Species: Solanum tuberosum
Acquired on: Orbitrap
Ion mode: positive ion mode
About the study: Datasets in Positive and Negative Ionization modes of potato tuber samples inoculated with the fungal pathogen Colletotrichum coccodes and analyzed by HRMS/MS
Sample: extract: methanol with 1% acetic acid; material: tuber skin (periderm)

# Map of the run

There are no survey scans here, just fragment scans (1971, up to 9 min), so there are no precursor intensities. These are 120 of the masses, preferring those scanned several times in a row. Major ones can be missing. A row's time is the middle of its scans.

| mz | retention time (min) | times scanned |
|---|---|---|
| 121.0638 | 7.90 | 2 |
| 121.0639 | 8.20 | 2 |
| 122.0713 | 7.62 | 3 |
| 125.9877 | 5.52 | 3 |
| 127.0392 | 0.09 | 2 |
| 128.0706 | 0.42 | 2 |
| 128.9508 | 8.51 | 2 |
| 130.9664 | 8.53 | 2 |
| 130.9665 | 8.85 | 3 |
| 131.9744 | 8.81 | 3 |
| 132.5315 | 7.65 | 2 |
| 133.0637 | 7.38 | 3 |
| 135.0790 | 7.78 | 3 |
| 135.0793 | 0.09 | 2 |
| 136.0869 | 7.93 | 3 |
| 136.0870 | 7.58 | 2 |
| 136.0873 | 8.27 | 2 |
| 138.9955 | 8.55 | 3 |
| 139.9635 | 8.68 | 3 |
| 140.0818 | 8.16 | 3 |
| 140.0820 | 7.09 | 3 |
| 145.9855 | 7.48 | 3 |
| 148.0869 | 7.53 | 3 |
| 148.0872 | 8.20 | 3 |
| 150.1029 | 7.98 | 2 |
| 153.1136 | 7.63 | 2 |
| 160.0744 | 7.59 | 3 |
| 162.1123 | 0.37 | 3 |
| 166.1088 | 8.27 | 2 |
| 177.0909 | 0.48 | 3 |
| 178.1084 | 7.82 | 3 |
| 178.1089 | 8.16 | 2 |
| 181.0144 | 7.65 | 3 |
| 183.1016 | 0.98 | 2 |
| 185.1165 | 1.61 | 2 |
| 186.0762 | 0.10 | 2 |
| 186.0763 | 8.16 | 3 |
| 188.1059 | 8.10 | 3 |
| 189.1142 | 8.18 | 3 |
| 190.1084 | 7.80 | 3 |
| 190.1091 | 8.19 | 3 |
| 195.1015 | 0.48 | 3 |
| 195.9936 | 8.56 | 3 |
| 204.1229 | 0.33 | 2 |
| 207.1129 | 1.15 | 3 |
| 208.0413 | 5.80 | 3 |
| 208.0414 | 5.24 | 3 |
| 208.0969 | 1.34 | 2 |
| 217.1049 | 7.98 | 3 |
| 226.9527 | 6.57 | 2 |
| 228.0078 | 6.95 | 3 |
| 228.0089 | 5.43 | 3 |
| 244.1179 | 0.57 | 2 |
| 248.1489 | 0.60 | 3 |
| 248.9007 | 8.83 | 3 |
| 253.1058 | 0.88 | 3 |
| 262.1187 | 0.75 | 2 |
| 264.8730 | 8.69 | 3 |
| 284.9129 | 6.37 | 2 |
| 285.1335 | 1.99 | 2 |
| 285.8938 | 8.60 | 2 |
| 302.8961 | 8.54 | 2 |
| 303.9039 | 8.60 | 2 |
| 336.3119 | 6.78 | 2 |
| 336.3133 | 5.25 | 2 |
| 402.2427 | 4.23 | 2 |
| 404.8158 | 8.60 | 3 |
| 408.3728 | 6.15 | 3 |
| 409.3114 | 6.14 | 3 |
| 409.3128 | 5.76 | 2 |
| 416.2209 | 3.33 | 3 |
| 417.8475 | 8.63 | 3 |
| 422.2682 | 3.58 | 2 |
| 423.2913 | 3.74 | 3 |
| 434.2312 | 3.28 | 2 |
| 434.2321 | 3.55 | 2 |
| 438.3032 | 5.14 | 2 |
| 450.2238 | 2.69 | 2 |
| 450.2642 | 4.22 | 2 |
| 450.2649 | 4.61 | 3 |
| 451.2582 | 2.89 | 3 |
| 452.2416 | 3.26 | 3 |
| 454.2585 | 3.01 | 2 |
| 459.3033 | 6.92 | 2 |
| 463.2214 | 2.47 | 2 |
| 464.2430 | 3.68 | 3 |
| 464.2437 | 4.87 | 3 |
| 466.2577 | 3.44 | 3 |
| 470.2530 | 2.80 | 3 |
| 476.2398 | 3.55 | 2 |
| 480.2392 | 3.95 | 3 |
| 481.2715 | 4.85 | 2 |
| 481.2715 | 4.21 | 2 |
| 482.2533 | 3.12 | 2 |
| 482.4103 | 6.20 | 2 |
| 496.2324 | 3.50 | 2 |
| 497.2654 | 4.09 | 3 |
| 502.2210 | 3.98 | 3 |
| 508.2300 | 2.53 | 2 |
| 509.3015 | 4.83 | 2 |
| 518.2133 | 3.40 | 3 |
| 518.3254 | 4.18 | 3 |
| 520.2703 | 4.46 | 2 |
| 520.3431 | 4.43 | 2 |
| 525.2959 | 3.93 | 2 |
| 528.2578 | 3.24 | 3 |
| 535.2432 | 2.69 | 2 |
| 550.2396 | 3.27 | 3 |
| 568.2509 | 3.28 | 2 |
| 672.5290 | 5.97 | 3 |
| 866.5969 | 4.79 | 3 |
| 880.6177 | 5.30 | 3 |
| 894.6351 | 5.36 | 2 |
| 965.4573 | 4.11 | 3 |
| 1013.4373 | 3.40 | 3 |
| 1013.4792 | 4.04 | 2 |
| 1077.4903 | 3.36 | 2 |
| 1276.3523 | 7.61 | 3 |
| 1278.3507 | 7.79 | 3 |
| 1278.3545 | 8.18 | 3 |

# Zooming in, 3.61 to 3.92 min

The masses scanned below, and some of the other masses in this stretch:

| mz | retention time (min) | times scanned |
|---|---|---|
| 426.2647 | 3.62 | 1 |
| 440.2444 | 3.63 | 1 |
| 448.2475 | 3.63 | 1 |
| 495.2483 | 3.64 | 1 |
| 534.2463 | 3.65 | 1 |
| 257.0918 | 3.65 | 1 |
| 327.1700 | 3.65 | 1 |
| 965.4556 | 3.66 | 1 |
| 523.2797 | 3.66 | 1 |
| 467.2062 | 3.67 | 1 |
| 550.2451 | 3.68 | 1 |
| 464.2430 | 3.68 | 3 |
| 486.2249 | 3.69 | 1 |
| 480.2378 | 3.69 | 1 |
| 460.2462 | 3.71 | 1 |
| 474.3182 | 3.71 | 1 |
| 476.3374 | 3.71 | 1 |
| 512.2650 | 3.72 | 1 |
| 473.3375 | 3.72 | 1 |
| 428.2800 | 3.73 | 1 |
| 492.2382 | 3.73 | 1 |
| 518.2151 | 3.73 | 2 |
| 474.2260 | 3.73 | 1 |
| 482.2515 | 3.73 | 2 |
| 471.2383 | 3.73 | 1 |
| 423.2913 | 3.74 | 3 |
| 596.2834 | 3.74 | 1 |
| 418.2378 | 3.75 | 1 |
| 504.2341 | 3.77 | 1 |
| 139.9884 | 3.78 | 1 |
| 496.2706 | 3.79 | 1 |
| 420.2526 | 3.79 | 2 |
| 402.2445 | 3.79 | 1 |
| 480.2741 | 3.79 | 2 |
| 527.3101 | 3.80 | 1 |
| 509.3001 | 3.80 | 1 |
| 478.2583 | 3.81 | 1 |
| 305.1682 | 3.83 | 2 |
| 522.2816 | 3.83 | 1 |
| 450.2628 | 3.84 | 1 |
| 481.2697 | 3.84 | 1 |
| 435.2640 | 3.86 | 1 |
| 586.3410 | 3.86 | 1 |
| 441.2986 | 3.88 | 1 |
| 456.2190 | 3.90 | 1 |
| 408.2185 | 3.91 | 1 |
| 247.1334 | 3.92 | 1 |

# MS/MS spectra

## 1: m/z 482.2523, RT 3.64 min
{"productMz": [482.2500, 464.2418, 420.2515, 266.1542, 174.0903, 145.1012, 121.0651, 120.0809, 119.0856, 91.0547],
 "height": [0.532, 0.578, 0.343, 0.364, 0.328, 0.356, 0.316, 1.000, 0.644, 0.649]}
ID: Mass differences fit H2O to 464.2418. By mass alone: 145.1012 C11H13+, 120.0809 C8H10N+, 119.0856 C9H11+, 91.0547 C7H7+. Tentative formulas, best first: C21H41NO9P+ 0.48; C28H36NO6+ 0.45. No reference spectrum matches.

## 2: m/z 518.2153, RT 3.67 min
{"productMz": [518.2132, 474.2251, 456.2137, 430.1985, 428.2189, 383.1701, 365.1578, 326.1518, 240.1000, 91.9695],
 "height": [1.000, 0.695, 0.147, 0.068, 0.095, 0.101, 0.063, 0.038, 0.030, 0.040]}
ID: C28H33NNaO7+; most likely C28H33NO7 as [M+Na]+. No structure assigned. Confidence 0.98.
Peak assignments: m/z 240.1000 C13H15NNaO2+; m/z 326.1518 C21H21NNaO+ (C7H12O6 lost); m/z 365.1578 C17H26NaO7+ (C11H7N lost); m/z 383.1701 C20H26NNaO5+•; m/z 430.1985 C25H29NNaO4+ (C3H4O3 lost); m/z 474.2251 C27H33NNaO5+ (CO2 lost); m/z 518.2132 precursor

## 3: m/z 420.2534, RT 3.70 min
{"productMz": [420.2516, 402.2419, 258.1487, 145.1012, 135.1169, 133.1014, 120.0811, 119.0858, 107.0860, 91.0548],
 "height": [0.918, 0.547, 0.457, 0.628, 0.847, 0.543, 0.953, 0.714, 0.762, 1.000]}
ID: Composition C27H34NO3+; not identified further. Confidence 0.99.
Peak assignments: m/z 91.0548 C7H7+; m/z 107.0860 C8H11+; m/z 119.0858 C9H11+; m/z 120.0811 C8H10N+; m/z 133.1014 C10H13+; m/z 135.1169 C10H15+; m/z 145.1012 C11H13+; m/z 258.1487 C16H20NO2+ (C11H14O lost); m/z 402.2419 C27H32NO2+ (H2O lost); m/z 420.2516 precursor

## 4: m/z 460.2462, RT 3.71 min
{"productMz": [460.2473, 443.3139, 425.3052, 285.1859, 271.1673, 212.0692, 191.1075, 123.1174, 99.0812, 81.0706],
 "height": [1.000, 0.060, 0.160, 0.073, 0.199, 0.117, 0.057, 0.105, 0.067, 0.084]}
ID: Tentative composition C27H35NNaO4+. This ion alone may not settle the call. Confidence 0.84.
Peak assignments: m/z 81.0706 C6H9+; m/z 99.0812 C6H11O+; m/z 123.1174 C9H15+; m/z 191.1075 C12H15O2+; m/z 212.0692 C11H11NNaO2+; m/z 271.1673 C16H24NaO2+ (C11H11NO2 lost); m/z 285.1859 C19H25O2+ (C8H10NNaO2 lost); m/z 460.2473 precursor

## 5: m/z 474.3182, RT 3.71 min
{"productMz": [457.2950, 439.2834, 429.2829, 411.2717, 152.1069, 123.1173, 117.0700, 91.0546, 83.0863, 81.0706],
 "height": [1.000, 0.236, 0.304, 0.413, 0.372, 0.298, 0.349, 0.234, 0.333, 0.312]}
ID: Mass differences fit NH3 to 457.2950, H2O + NH3 to 439.2834. Tentative formulas, best first: C23H44N3O7+ 0.57. Assuming C23H44N3O7+: assigned product ions: 457.2950 C23H41N2O7+, 439.2834 C23H39N2O6+, 152.1069 C9H14NO+, 123.1173 C9H15+, 117.0700 C9H9+, 91.0546 C7H7+, 83.0863 C6H11+, 81.0706 C6H9+. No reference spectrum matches.

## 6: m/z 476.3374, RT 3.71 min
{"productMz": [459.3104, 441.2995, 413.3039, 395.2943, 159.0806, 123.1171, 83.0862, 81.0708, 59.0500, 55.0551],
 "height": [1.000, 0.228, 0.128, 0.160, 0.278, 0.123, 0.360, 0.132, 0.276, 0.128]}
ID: C28H46NO5+; most likely C28H42O5 as [M+NH4]+. No structure assigned. Confidence 0.99.
Peak assignments: m/z 55.0551 C4H7+; m/z 59.0500 C3H7O+; m/z 81.0708 C6H9+; m/z 83.0862 C6H11+; m/z 123.1171 C9H15+; m/z 159.0806 C11H11O+; m/z 395.2943 C27H39O2+; m/z 413.3039 C27H41O3+ (CH5NO2 lost); m/z 441.2995 C28H41O4+ (H2O + NH3 lost); m/z 459.3104 C28H43O5+ (NH3 lost)

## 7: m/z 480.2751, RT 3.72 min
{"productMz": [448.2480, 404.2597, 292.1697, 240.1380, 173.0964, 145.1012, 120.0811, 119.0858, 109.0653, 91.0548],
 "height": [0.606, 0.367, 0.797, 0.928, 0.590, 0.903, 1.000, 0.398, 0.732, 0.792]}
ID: Composition C29H38NO5+; not identified further. Confidence 0.99.
Peak assignments: m/z 91.0548 C7H7+; m/z 109.0653 C7H9O+; m/z 119.0858 C9H11+; m/z 120.0811 C8H10N+; m/z 145.1012 C11H13+; m/z 173.0964 C12H13O+; m/z 240.1380 C16H18NO+; m/z 292.1697 C20H22NO+ (C9H16O4 lost); m/z 404.2597 C27H34NO2+ (C2H4O3 lost); m/z 448.2480 C28H34NO4+ (CH4O lost)

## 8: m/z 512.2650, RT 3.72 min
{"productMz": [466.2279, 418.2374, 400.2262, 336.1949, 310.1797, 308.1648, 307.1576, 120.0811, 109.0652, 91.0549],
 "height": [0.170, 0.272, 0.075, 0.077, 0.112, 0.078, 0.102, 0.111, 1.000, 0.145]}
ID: C29H38NO7+; most likely C29H37NO7 as [M+H]+. No structure assigned. Confidence 0.86.
Peak assignments: m/z 91.0549 C7H7+; m/z 109.0652 C7H9O+; m/z 120.0811 C8H10N+; m/z 307.1576 C20H21NO2+•; m/z 308.1648 C20H22NO2+; m/z 310.1797 C20H24NO2+; m/z 418.2374 C27H32NO3+ (C2H6O4 lost)

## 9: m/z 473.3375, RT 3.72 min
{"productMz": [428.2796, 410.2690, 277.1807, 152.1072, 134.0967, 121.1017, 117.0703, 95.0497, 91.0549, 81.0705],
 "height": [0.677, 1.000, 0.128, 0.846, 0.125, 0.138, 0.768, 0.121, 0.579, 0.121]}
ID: Tentative composition C28H45N2O4+. Confidence 0.77.
Peak assignments: m/z 81.0705 C6H9+; m/z 91.0549 C7H7+; m/z 95.0497 C6H7O+; m/z 117.0703 C9H9+; m/z 121.1017 C9H13+; m/z 134.0967 C9H12N+; m/z 152.1072 C9H14NO+; m/z 277.1807 C17H25O3+ (C11H20N2O lost); m/z 410.2690 C26H36NO3+; m/z 428.2796 C26H38NO4+ (C2H7N lost)

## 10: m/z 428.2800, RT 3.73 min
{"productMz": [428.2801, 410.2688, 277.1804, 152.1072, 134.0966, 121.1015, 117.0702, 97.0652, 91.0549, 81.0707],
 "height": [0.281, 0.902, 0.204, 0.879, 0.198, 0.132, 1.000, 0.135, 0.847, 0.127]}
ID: Composition C26H38NO4+; not identified further. Confidence 0.99.
Peak assignments: m/z 81.0707 C6H9+; m/z 91.0549 C7H7+; m/z 97.0652 C6H9O+; m/z 117.0702 C9H9+; m/z 121.1015 C9H13+; m/z 134.0966 C9H12N+; m/z 152.1072 C9H14NO+; m/z 277.1804 C17H25O3+ (C9H13NO lost); m/z 410.2688 C26H36NO3+ (H2O lost); m/z 428.2801 precursor

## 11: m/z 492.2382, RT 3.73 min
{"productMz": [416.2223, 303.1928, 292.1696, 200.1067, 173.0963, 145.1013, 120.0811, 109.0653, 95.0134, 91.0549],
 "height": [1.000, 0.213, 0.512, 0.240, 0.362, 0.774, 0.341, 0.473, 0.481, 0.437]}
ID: Tentative composition C29H34NO6+. This ion alone may not settle the call. Confidence 0.75.
Peak assignments: m/z 91.0549 C7H7+; m/z 95.0134 C5H3O2+; m/z 109.0653 C7H9O+; m/z 120.0811 C8H10N+; m/z 145.1013 C11H13+; m/z 173.0963 C12H13O+; m/z 200.1067 C13H14NO+; m/z 292.1696 C20H22NO+; m/z 416.2223 C27H30NO3+ (C2H4O3 lost)

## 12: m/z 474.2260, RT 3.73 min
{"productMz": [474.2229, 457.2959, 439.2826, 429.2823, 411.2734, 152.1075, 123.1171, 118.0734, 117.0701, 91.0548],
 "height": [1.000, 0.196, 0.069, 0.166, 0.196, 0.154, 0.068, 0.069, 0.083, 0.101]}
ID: By mass alone: 123.1171 C9H15+, 117.0701 C9H9+, 91.0548 C7H7+. No confident formula. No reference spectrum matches.

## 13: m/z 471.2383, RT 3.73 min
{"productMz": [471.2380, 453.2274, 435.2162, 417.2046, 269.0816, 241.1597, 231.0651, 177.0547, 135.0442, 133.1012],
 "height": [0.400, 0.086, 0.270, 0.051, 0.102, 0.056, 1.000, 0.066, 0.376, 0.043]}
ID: C27H35O7+; most likely C27H34O7 as [M+H]+. No structure assigned. Confidence 0.97.
Chance of each structure for C27H34O7 [M+H]+: Arigsugacin I, COc1ccc(-c2cc3c(c(=O)o2)CC2(O)C(C)(CCC4(O)C(C)(C)C(O)CCC24C)O3)cc1: 0.06; COc1ccc(-c2cc3c(c(=O)o2)C(O)C2C(C)(CCC4(O)C(C)(C)C(O)CCC24C)O3)cc1 (in silico): 0.04; other: 0.90
Peak assignments: m/z 133.1012 C10H13+; m/z 135.0442 C8H7O2+; m/z 177.0547 C10H9O3+; m/z 231.0651 C13H11O4+; m/z 241.1597 C17H21O+; m/z 269.0816 C16H13O4+; m/z 417.2046 C27H29O4+ (3 H2O lost); m/z 435.2162 C27H31O5+ (2 H2O lost); m/z 453.2274 C27H33O6+ (H2O lost); m/z 471.2380 precursor

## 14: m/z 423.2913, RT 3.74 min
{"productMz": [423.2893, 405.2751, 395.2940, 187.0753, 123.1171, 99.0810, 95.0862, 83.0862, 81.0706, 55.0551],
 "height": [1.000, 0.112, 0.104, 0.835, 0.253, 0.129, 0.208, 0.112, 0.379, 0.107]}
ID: Comes out with scan 6, and together they fit one molecule, C28H42O5, as [M+NH4]+ there and [M+H-2H2O]+ here. The ion is then C28H39O3+.
Peak assignments: m/z 55.0551 C4H7+; m/z 81.0706 C6H9+; m/z 83.0862 C6H11+; m/z 95.0862 C7H11+; m/z 99.0810 C6H11O+; m/z 123.1171 C9H15+; m/z 187.0753 C12H11O2+; m/z 395.2940 C27H39O2+ (CO lost); m/z 423.2893 precursor

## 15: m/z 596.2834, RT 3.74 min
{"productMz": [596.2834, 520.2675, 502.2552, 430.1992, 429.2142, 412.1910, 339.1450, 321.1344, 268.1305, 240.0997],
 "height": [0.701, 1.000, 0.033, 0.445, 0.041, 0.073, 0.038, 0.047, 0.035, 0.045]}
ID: Tentative formulas, best first: C31H43NNaO9+ 0.09. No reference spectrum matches.

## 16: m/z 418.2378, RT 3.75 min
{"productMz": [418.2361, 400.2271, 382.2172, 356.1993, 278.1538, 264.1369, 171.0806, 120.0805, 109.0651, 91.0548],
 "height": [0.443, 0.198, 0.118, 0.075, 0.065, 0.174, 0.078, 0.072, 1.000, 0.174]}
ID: C27H32NO3+; most likely C27H31NO3 as [M+H]+. No structure assigned. Confidence 0.72.
Chance of each structure for C27H31NO3 [M+H]+: CC12CCC(=O)C=C1CCC1C2CCC2(C)C(OC(=O)c3ccccc3C#N)CCC12: 0.05; CC12CCC(=O)C=C1CCC1C2CCC2(C)C(OC(=O)c3cccc(C#N)c3)CCC12: 0.04; CC12CCC(=O)C=C1CCC1C2CCC2(C)C(OC(=O)c3ccc(C#N)cc3)CCC12: 0.04; other: 0.87
Peak assignments: m/z 91.0548 C7H7+; m/z 109.0651 C7H9O+; m/z 120.0805 C8H10N+; m/z 171.0806 C12H11O+; m/z 278.1538 C19H20NO+ (C8H12O2 lost); m/z 382.2172 C27H28NO+ (2 H2O lost); m/z 400.2271 C27H30NO2+ (H2O lost); m/z 418.2361 precursor

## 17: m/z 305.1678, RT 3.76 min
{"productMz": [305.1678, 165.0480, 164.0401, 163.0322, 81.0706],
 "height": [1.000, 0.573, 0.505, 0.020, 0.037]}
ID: By mass alone: 81.0706 C6H9+. Tentative formulas, best first: C17H25N2OS+ 0.49. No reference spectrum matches.

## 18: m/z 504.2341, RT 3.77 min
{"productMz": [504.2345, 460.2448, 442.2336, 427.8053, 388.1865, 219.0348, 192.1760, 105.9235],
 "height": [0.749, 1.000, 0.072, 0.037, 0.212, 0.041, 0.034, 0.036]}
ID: C28H35NNaO6+; most likely C28H35NO6 as [M+Na]+. No structure assigned. This scan alone may not settle the call. Confidence 0.78.
Peak assignments: m/z 388.1865 C20H29NaO6+•; m/z 460.2448 C27H35NNaO4+ (CO2 lost); m/z 504.2345 precursor

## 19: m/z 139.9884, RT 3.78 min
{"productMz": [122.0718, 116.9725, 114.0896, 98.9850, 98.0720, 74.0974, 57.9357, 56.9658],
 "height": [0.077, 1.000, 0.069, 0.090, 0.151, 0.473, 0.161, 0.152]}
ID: Likely inorganic or metal-containing ion. This scan alone may not settle the call. Confidence 0.74.

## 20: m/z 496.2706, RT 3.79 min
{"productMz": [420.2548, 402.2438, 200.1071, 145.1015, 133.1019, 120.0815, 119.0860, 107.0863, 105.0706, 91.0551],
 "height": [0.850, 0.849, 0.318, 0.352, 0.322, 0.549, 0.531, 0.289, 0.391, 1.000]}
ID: C29H38NO6+; most likely C29H37NO6 as [M+H]+. No structure assigned. Confidence 0.79.
Peak assignments: m/z 91.0551 C7H7+; m/z 105.0706 C8H9+; m/z 107.0863 C8H11+; m/z 119.0860 C9H11+; m/z 120.0815 C8H10N+; m/z 133.1019 C10H13+; m/z 145.1015 C11H13+; m/z 200.1071 C13H14NO+; m/z 402.2438 C27H32NO2+ (C2H6O4 lost); m/z 420.2548 C27H34NO3+ (C2H4O3 lost)

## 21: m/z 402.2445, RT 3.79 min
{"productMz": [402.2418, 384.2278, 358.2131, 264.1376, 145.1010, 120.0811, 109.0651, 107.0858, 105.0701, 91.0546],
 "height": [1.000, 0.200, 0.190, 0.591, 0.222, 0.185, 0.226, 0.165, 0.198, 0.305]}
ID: Tentative composition C27H32NO2+. May be an in-source fragment. Confidence 0.68.
Peak assignments: m/z 91.0546 C7H7+; m/z 105.0701 C8H9+; m/z 107.0858 C8H11+; m/z 109.0651 C7H9O+; m/z 120.0811 C8H10N+; m/z 145.1010 C11H13+; m/z 264.1376 C18H18NO+ (C9H14O lost); m/z 402.2418 precursor

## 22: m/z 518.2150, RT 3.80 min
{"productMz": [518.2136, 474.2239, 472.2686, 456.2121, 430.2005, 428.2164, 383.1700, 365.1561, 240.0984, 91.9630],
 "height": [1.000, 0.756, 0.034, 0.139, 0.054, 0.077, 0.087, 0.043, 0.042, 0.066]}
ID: C28H33NNaO7+; most likely C28H33NO7 as [M+Na]+. No structure assigned. Confidence 0.99. Likely class: Cytochalasans.
Peak assignments: m/z 383.1700 C20H26NNaO5+•; m/z 474.2239 C27H33NNaO5+ (CO2 lost); m/z 518.2136 precursor

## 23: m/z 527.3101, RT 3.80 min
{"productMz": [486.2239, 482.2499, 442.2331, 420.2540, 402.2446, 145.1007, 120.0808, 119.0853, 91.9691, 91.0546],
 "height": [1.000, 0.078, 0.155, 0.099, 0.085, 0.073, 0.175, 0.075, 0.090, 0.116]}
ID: By mass alone: 120.0808 C8H10N+, 119.0853 C9H11+, 91.0546 C7H7+. No confident formula. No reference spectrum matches.

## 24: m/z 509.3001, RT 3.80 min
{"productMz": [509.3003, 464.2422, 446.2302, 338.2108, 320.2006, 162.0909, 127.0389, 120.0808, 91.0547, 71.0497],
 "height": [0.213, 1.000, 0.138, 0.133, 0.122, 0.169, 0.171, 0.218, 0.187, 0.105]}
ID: Mass differences fit C2H7N to 464.2422. By mass alone: 120.0808 C8H10N+, 91.0547 C7H7+, 71.0497 C4H7O+. Tentative formulas, best first: C30H41N2O5+ 0.13. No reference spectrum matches.

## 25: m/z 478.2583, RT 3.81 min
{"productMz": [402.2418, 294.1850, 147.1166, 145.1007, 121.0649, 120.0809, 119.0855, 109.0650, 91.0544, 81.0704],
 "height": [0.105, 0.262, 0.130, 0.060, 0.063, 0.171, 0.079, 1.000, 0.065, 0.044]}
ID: Appears at about the same time as scan 20, and together they fit one molecule, C29H37NO6, as [M+H]+ there and [M+H-H2O]+ here. The ion is then C29H36NO5+.
Chance of each structure for C29H35NO5 [M+H]+: Cytochalasin A, C=C1C(C)C2C(Cc3ccccc3)NC(=O)C23OC(=O)C=CC(=O)CCCC(C)CC=CC3C1O: 0.09; COC(=O)OC12C(=O)NC(Cc3ccccc3)C1C(C)C(C)=CC2C=CCC(C)c1ccc(C)o1 (in silico): 0.03; other: 0.88
Peak assignments: m/z 81.0704 C6H9+; m/z 91.0544 C7H7+; m/z 109.0650 C7H9O+; m/z 119.0855 C9H11+; m/z 120.0809 C8H10N+; m/z 121.0649 C8H9O+; m/z 145.1007 C11H13+; m/z 147.1166 C11H15+; m/z 294.1850 C20H24NO+ (C9H12O4 lost)

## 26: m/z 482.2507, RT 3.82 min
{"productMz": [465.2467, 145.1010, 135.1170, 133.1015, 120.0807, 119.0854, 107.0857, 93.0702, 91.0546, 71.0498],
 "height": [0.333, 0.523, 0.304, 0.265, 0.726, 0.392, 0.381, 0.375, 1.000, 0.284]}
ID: Elutes with scan 18, and the two masses fit one molecule, C28H35NO6, as [M+Na]+ there and [M+H]+ here. Without that clue: By mass alone: 145.1010 C11H13+, 135.1170 C10H15+, 133.1015 C10H13+, 120.0807 C8H10N+, 119.0854 C9H11+, 107.0857 C8H11+, 93.0702 C7H9+, 91.0546 C7H7+, 71.0498 C4H7O+. Tentative formulas, best first: C21H41NO9P+ 0.39. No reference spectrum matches.

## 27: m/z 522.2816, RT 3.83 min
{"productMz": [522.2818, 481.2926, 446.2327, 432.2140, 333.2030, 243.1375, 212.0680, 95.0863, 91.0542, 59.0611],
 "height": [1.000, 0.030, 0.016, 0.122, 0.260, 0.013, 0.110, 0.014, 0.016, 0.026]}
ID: C29H41NNaO6+; most likely C29H41NO6 as [M+Na]+. No structure assigned. Confidence 0.98.
Peak assignments: m/z 91.0542 C7H7+; m/z 95.0863 C7H11+; m/z 212.0680 C11H11NNaO2+; m/z 333.2030 C18H30NaO4+ (C11H11NO2 lost); m/z 432.2140 C25H31NNaO4+ (C4H10O2 lost); m/z 522.2818 precursor

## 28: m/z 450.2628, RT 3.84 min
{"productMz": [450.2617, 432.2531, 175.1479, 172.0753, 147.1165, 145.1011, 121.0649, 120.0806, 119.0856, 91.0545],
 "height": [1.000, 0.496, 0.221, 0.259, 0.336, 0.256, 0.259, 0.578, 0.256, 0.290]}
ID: Mass differences fit H2O to 432.2531. Tentative formulas, best first: C28H36NO4+ 0.53; C21H41NO7P+ 0.44. Assuming C28H36NO4+: fragments: 432.2531 C28H34NO3+, 175.1479 C13H19+, 172.0753 C11H10NO+, 147.1165 C11H15+, 145.1011 C11H13+, 121.0649 C8H9O+, 120.0806 C8H10N+, 119.0856 C9H11+, 91.0545 C7H7+. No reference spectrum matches.

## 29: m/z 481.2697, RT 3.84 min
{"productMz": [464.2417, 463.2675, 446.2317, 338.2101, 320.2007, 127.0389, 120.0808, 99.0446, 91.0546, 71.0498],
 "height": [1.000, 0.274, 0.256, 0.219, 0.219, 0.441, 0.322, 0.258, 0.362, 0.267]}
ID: C28H37N2O5+; most likely C28H33NO5 as [M+NH4]+. No structure assigned. Confidence 0.99.
Peak assignments: m/z 71.0498 C4H7O+; m/z 91.0546 C7H7+; m/z 99.0446 C5H7O2+; m/z 120.0808 C8H10N+; m/z 127.0389 C6H7O3+; m/z 320.2007 C22H26NO+ (C6H11NO4 lost); m/z 338.2101 C19H30O5+•; m/z 446.2317 C28H32NO4+ (H2O + NH3 lost); m/z 464.2417 C28H34NO5+ (NH3 lost)

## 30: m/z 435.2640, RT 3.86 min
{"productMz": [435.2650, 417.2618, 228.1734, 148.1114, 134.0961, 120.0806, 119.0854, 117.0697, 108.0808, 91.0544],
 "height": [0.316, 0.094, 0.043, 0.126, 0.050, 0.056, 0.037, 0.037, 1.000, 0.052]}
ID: Tentative composition C27H35N2O3+. Confidence 0.65.
Peak assignments: m/z 91.0544 C7H7+; m/z 108.0808 C7H10N+; m/z 120.0806 C8H10N+; m/z 134.0961 C9H12N+; m/z 435.2650 precursor

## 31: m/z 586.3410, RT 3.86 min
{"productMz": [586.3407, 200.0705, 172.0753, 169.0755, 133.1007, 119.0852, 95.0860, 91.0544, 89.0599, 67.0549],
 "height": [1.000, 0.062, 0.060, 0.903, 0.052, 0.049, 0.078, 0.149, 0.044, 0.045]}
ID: By mass alone: 119.0852 C9H11+, 95.0860 C7H11+, 91.0544 C7H7+, 67.0549 C5H7+. No confident formula. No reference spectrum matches.

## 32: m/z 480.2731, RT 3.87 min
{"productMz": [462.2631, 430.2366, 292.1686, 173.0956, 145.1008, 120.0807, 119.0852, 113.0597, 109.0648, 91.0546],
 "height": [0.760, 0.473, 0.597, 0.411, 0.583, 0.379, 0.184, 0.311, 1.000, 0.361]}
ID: Composition C29H38NO5+; not identified further. Confidence 0.99.
Peak assignments: m/z 91.0546 C7H7+; m/z 109.0648 C7H9O+; m/z 113.0597 C6H9O2+; m/z 119.0852 C9H11+; m/z 120.0807 C8H10N+; m/z 145.1008 C11H13+; m/z 173.0956 C12H13O+; m/z 292.1686 C17H24O4+•; m/z 430.2366 C28H32NO3+; m/z 462.2631 C29H36NO4+ (H2O lost)

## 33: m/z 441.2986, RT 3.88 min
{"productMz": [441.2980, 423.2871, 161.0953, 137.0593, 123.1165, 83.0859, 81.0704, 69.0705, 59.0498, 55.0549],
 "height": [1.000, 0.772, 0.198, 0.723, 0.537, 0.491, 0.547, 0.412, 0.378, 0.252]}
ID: By mass alone: 123.1165 C9H15+, 83.0859 C6H11+, 81.0704 C6H9+, 69.0705 C5H9+, 59.0498 C3H7O+, 55.0549 C4H7+. Tentative formulas, best first: C23H41N2O6+ 0.16. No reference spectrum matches.

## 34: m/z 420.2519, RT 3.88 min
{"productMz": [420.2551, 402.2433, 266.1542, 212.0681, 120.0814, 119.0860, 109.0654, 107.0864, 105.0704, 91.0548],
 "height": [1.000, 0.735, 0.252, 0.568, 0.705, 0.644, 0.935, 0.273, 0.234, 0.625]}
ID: Composition C27H34NO3+; not identified further. Confidence 0.98.
Peak assignments: m/z 91.0548 C7H7+; m/z 105.0704 C8H9+; m/z 107.0864 C8H11+; m/z 109.0654 C7H9O+; m/z 119.0860 C9H11+; m/z 120.0814 C8H10N+; m/z 266.1542 C18H20NO+ (C9H14O2 lost); m/z 402.2433 C27H32NO2+ (H2O lost); m/z 420.2551 precursor

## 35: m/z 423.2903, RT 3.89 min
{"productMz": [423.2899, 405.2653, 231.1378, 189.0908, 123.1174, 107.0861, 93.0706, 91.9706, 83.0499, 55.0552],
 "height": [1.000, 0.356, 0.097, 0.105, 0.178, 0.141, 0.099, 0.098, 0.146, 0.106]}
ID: Comes out with scan 6, and together they fit one molecule, C28H42O5, as [M+NH4]+ there and [M+H-2H2O]+ here. Going by this scan only: By mass alone: 123.1174 C9H15+, 107.0861 C8H11+, 93.0706 C7H9+, 83.0499 C5H7O+, 55.0552 C4H7+. No confident formula. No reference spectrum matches.

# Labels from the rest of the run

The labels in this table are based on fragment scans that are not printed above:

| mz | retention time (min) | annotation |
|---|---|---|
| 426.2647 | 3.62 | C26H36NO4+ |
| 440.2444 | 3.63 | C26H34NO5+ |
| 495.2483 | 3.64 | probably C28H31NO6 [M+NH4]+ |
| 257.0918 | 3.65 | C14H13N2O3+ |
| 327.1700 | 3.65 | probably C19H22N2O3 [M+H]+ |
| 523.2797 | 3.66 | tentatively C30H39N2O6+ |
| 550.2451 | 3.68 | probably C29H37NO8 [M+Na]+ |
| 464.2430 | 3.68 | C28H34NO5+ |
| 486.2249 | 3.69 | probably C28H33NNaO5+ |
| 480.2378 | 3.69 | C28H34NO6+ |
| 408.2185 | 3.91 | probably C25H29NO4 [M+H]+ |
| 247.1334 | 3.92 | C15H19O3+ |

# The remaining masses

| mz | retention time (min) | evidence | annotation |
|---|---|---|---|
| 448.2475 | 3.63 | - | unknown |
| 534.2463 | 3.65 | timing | probably [M+Na]+ of the molecule that gives 512.2650 (C29H37NO7) |
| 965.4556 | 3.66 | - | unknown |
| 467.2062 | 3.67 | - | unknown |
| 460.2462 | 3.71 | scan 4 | tentatively C27H35NNaO4+ |
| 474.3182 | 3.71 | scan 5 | unknown |
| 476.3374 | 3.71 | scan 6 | probably C28H42O5 [M+NH4]+ |
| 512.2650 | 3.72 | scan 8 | probably C29H37NO7 [M+H]+ |
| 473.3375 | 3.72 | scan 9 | tentatively C28H45N2O4+ |
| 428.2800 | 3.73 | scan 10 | C26H38NO4+ |
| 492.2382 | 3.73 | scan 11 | tentatively C29H34NO6+ |
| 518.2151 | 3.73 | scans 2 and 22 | probably C28H33NO7 [M+Na]+ |
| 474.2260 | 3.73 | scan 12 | unknown |
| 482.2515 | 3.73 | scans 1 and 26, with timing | probably [M+H]+ of the molecule that gives 504.2341 (C28H35NO6) |
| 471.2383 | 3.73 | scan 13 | probably C27H34O7 [M+H]+ |
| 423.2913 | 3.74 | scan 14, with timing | probably [M+H-2H2O]+ of the molecule that gives 476.3374 (C28H42O5) |
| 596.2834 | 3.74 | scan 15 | unknown |
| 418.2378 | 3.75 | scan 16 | probably C27H31NO3 [M+H]+ |
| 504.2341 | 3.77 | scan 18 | probably C28H35NO6 [M+Na]+ |
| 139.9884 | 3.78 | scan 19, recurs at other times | probably an inorganic or metal-containing ion (perhaps background, or a peak's tail) |
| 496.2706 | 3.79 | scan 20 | probably C29H37NO6 [M+H]+ |
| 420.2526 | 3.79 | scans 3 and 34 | C27H34NO3+ |
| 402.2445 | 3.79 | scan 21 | tentatively C27H32NO2+ |
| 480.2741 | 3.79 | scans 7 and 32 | C29H38NO5+ |
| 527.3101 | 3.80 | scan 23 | unknown |
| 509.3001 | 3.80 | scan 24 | unknown |
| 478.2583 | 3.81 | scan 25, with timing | probably [M+H-H2O]+ of the molecule that gives 496.2706 (C29H37NO6) |
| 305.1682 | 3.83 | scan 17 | unknown |
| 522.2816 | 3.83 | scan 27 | probably C29H41NO6 [M+Na]+ |
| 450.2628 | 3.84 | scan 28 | unknown |
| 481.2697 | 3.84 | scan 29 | probably C28H33NO5 [M+NH4]+ |
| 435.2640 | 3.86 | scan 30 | tentatively C27H35N2O3+ |
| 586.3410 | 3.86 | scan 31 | unknown |
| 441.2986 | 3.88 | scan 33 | unknown |
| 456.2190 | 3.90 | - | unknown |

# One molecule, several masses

- At 3.71 min, 2 masses probably come from one molecule, C28H42O5: 476.3374 [M+NH4]+ and 423.2913 [M+H-2H2O]+.
- At 3.72 min, 2 masses probably come from one molecule, C29H37NO7: 512.2650 [M+H]+ and 534.2463 [M+Na]+.
- At 3.77 min, 2 masses probably come from one molecule, C28H35NO6: 504.2341 [M+Na]+ and 482.2515 [M+H]+.
- At 3.79 min, 2 masses probably come from one molecule, C29H37NO6: 496.2706 [M+H]+ and 478.2583 [M+H-H2O]+.